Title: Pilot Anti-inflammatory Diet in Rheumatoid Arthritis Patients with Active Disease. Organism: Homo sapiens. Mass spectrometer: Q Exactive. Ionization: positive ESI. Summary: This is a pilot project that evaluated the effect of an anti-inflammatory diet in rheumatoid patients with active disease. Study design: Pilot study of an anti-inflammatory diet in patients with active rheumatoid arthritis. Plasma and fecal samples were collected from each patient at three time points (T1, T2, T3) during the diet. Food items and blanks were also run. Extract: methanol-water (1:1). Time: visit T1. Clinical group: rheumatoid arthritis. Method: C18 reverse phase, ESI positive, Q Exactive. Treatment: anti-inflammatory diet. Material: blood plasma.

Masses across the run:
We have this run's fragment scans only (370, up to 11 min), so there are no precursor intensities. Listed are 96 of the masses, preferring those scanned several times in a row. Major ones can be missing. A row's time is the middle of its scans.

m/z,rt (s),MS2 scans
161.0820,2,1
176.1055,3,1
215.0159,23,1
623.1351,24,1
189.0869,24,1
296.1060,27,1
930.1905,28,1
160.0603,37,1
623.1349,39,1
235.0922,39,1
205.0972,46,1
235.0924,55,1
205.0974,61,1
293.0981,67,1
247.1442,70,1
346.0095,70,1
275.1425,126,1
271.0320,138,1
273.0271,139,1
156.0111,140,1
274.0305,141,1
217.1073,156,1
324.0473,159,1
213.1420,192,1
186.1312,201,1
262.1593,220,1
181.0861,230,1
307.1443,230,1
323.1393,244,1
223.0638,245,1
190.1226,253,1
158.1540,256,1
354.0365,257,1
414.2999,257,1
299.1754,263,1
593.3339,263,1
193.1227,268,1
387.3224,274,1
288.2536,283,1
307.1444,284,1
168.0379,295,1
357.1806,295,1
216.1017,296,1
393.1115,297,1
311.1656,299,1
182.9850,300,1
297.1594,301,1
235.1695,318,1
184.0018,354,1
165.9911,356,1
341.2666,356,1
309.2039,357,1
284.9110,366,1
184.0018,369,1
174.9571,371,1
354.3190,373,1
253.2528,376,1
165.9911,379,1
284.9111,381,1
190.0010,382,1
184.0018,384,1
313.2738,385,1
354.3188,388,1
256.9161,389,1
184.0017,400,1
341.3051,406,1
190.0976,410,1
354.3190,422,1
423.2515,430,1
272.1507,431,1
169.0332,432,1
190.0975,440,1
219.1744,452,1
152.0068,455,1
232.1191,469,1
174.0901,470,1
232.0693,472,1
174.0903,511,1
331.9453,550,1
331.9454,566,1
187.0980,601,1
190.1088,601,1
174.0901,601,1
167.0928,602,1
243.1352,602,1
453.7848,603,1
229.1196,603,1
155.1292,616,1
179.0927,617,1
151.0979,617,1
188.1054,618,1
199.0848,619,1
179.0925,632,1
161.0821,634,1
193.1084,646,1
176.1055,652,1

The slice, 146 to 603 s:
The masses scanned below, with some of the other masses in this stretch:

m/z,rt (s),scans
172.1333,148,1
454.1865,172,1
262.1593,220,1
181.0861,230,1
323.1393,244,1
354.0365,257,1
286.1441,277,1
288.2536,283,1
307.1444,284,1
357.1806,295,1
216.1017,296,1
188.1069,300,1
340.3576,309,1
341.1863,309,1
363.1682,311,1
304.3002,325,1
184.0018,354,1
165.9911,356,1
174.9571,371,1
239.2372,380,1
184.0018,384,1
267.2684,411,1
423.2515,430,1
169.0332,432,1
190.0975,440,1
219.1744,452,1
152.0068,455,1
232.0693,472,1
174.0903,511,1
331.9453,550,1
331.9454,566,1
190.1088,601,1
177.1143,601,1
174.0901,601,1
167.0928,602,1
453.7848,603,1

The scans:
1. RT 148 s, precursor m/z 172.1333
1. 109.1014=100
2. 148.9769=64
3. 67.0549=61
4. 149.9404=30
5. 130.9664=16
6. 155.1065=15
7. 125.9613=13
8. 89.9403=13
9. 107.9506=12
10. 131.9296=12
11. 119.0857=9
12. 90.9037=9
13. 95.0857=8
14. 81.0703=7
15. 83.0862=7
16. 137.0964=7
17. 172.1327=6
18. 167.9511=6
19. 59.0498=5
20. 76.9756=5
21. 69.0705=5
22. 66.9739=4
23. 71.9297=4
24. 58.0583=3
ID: Ion C9H18NO2+, likely [M+NH4]+ of C9H14O2; structure open.
Annotated peaks:
- 59.0498 C3H7O+
- 67.0549 C5H7+
- 69.0705 C5H9+
- 81.0703 C6H9+
- 83.0862 C6H11+
- 95.0857 C7H11+
- 109.1014 C8H13+
- 119.0857 C9H11+
- 137.0964 C9H13O+
- 155.1065 C9H15O2+
- 172.1327 C9H18NO2+ precursor

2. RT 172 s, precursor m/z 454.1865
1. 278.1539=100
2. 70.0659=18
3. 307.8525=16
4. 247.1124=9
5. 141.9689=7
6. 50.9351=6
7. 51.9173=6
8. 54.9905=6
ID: Mass differences fit C6H8O6 to 278.1539. Tentative formulas, best first: C25H28NO7+, score 0.53. Top candidate: [M+H]+ of C25H27NO7. If C25H28NO7+: fragments: 278.1539 C19H20NO+, 247.1124 C18H15O+, 70.0659 C4H8N+.

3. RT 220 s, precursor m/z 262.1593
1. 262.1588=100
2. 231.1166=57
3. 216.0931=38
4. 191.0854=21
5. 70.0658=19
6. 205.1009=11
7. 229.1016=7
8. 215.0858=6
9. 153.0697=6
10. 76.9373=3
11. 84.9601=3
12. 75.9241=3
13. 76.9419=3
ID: [M+H]+ of C19H19N; a weak lead is Norcyclobenzaprine, CNCCC=C1c2ccccc2C=Cc2ccccc21 or something close to it. Likely class: Dibenzocycloheptenes.
Possible structures for C19H19N [M+H]+ (probability):
- 0.48 Norcyclobenzaprine, CNCCC=C1c2ccccc2C=Cc2ccccc21
- 0.10 CNCCC=C1C=c2ccccc2=Cc2ccccc21
- 0.06 CNCC=CC12CC(c3ccccc31)c1ccccc12
- 0.36 other
Annotated peaks:
- 70.0658 C4H8N+
- 153.0697 C12H9+
- 191.0854 C15H11+
- 205.1009 C16H13+
- 216.0931 C17H12+•
- 231.1166 C18H15+
- 262.1588 C19H20N+ precursor

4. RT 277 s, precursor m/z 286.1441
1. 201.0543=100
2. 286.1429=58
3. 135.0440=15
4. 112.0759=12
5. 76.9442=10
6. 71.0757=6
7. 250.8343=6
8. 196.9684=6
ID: [M+H]+ of C17H19NO3, probably Piperine, O=C(C=CC=Cc1ccc2c(c1)OCO2)N1CCCCC1. Likely class: Benzodioxoles.
Possible structures for C17H19NO3 [M+H]+ (probability):
- 0.89 Piperine, O=C(C=CC=Cc1ccc2c(c1)OCO2)N1CCCCC1
- 0.11 other
Annotated peaks:
- 112.0759 C6H10NO+ (piece *C(=O)N1CCCCC1)
- 135.0440 C8H7O2+
- 201.0543 C12H9O3+ (piece *C(=O)C=CC=Cc1ccc2c(c1)OCO2)
- 286.1429 C17H20NO3+ precursor

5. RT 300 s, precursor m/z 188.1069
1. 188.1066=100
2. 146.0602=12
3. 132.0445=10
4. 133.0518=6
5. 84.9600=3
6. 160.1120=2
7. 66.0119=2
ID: The ion is C12H14NO+.
Annotated peaks:
- 132.0445 C8H6NO+
- 133.0518 C8H7NO+•
- 146.0602 C9H8NO+
- 160.1120 C11H14N+
- 188.1066 C12H14NO+ precursor

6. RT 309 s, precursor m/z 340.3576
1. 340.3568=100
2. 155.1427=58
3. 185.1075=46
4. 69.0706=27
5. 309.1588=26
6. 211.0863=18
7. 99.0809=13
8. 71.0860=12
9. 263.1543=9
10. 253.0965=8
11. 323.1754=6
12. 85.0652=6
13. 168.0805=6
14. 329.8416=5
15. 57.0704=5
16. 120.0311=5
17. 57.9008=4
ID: Best ion formula, uncertain: C22H46NO+.
Annotated peaks:
- 57.0704 C4H9+
- 69.0706 C5H9+
- 71.0860 C5H11+
- 85.0652 C5H9O+
- 99.0809 C6H11O+
- 155.1427 C10H19O+
- 340.3568 C22H46NO+ precursor

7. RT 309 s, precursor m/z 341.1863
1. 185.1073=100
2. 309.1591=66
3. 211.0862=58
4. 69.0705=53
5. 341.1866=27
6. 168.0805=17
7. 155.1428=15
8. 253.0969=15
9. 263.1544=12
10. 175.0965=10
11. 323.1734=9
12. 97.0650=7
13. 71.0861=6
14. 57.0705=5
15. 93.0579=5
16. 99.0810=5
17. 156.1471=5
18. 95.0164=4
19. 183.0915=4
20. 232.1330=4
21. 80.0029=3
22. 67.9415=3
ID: Ion C20H25N2O3+, likely [M+H]+ of C20H24N2O3; structure open.
Possible structures for C20H24N2O3 [M+H]+ (probability):
- 0.13 8-(N-anilinoanilino)-8-oxooctanoic acid, O=C(O)CCCCCCC(=O)N(Nc1ccccc1)c1ccccc1
- 0.08 CCCCC(C(=O)OC)C(=O)N(Nc1ccccc1)c1ccccc1 (in silico)
- 0.79 other
Annotated peaks:
- 57.0705 C4H9+
- 69.0705 C5H9+
- 71.0861 C5H11+
- 97.0650 C6H9O+
- 99.0810 C6H11O+
- 155.1428 C10H19O+
- 168.0805 C12H10N+
- 185.1073 C12H13N2+
- 211.0862 C13H11N2O+
- 253.0969 C15H13N2O2+
- 263.1544 C18H19N2+
- 309.1591 C19H21N2O2+
- 341.1866 C20H25N2O3+ precursor

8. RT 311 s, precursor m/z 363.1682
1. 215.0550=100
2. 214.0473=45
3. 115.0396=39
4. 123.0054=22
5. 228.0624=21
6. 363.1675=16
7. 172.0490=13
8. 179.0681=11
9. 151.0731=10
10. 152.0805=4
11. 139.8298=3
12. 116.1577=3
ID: Comes out with scan 7, and the two masses fit one molecule, C20H24N2O3, as [M+H]+ there and [M+Na]+ here. That would make the ion C20H24N2NaO3+.
Possible structures for C20H24N2O3 [M+Na]+ (probability):
- 0.07 CCCCC(C(=O)OC)C(=O)N(Nc1ccccc1)c1ccccc1 (in silico)
- 0.04 2-[anilino(phenyl)carbamoyl]-2-methylhexanoic acid, CCCCC(C)(C(=O)O)C(=O)N(Nc1ccccc1)c1ccccc1
- 0.89 other
Annotated peaks:
- 115.0396 C5H7O3+
- 123.0054 C4H4NaO3+
- 151.0731 C7H12NaO2+
- 172.0490 C9H9NaO2+•
- 179.0681 C8H12NaO3+
- 214.0473 C10H9NNaO3+
- 215.0550 C10H10NNaO3+•
- 228.0624 C11H11NNaO3+
- 363.1675 C20H24N2NaO3+ precursor

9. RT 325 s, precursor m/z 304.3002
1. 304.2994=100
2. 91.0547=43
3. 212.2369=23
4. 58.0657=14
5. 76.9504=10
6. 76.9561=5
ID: The ion is C21H38N+. Likely class: Benzene and substituted derivatives.
Annotated peaks:
- 58.0657 C3H8N+
- 91.0547 C7H7+
- 212.2369 C14H30N+
- 304.2994 C21H38N+ precursor

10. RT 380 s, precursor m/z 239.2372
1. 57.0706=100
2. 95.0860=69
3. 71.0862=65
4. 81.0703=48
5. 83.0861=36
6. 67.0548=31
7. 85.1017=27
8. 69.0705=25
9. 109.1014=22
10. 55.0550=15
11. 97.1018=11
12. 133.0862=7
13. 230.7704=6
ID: The ion is C16H31O+. Likely class: Fatty Acyls.
Annotated peaks:
- 55.0550 C4H7+
- 57.0706 C4H9+
- 67.0548 C5H7+
- 69.0705 C5H9+
- 71.0862 C5H11+
- 81.0703 C6H9+
- 83.0861 C6H11+
- 85.1017 C6H13+
- 95.0860 C7H11+
- 97.1018 C7H13+
- 109.1014 C8H13+

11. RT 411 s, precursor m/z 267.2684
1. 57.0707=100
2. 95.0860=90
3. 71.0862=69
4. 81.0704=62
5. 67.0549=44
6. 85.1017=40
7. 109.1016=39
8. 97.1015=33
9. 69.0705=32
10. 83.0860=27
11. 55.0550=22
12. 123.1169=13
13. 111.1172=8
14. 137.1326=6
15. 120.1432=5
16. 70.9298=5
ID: The ion is C18H35O+. Likely class: Fatty Acyls.
Annotated peaks:
- 55.0550 C4H7+
- 57.0707 C4H9+
- 67.0549 C5H7+
- 69.0705 C5H9+
- 71.0862 C5H11+
- 81.0704 C6H9+
- 83.0860 C6H11+
- 85.1017 C6H13+
- 95.0860 C7H11+
- 97.1015 C7H13+
- 109.1016 C8H13+
- 111.1172 C8H15+
- 123.1169 C9H15+
- 137.1326 C10H17+

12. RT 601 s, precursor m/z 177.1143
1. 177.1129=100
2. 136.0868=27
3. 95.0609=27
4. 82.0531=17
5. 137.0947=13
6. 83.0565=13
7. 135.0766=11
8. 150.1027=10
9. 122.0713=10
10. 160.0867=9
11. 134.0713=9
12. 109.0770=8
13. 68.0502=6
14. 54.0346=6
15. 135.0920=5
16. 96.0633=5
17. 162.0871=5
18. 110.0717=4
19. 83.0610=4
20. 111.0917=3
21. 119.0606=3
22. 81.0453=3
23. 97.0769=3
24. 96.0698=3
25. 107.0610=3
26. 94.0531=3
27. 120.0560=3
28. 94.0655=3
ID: The ion is C9H13N4+.
Annotated peaks:
- 54.0346 C3H4N+
- 68.0502 C4H6N+
- 81.0453 C4H5N2+
- 83.0610 C4H7N2+
- 94.0655 C6H8N+
- 95.0609 C5H7N2+
- 97.0769 C5H9N2+
- 107.0610 C6H7N2+
- 109.0770 C6H9N2+
- 110.0717 C5H8N3+
- 111.0917 C6H11N2+
- 119.0606 C7H7N2+
- 120.0560 C6H6N3+
- 122.0713 C6H8N3+
- 134.0713 C7H8N3+
- 135.0920 C8H11N2+
- 136.0868 C7H10N3+
- 137.0947 C7H11N3+•
- 150.1027 C8H12N3+
- 160.0867 C9H10N3+
- 177.1129 C9H13N4+ precursor

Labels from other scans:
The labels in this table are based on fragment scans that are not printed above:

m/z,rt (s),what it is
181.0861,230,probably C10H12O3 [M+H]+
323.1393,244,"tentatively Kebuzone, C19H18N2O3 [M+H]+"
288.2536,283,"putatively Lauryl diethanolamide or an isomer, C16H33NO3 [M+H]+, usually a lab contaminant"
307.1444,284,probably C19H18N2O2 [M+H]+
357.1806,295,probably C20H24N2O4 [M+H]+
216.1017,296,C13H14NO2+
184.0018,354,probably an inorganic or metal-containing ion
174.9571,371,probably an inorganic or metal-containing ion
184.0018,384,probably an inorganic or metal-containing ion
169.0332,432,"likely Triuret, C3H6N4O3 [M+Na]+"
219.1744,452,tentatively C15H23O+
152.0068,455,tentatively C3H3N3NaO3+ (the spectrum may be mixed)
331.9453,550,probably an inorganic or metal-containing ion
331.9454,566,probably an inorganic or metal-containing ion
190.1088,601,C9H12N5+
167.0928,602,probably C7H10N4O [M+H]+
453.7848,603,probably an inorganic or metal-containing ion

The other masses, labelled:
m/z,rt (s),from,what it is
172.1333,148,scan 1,probably C9H14O2 [M+NH4]+
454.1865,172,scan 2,unlabelled
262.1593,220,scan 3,"tentatively Norcyclobenzaprine or an isomer, C19H19N [M+H]+"
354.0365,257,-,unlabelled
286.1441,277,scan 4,"likely Piperine, C17H19NO3 [M+H]+"
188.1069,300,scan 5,C12H14NO+
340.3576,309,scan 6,tentatively C22H46NO+
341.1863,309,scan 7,probably C20H24N2O3 [M+H]+
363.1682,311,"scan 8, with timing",probably [M+Na]+ of the molecule that gives 341.1863 (C20H24N2O3)
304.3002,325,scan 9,C21H38N+
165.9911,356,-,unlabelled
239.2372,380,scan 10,C16H31O+
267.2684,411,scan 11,C18H35O+
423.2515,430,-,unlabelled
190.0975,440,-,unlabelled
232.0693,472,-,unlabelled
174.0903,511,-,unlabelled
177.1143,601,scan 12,C9H13N4+
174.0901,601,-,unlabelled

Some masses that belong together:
- At 309 s, 2 masses probably come from one molecule, C20H24N2O3: 341.1863 [M+H]+ and 363.1682 [M+Na]+.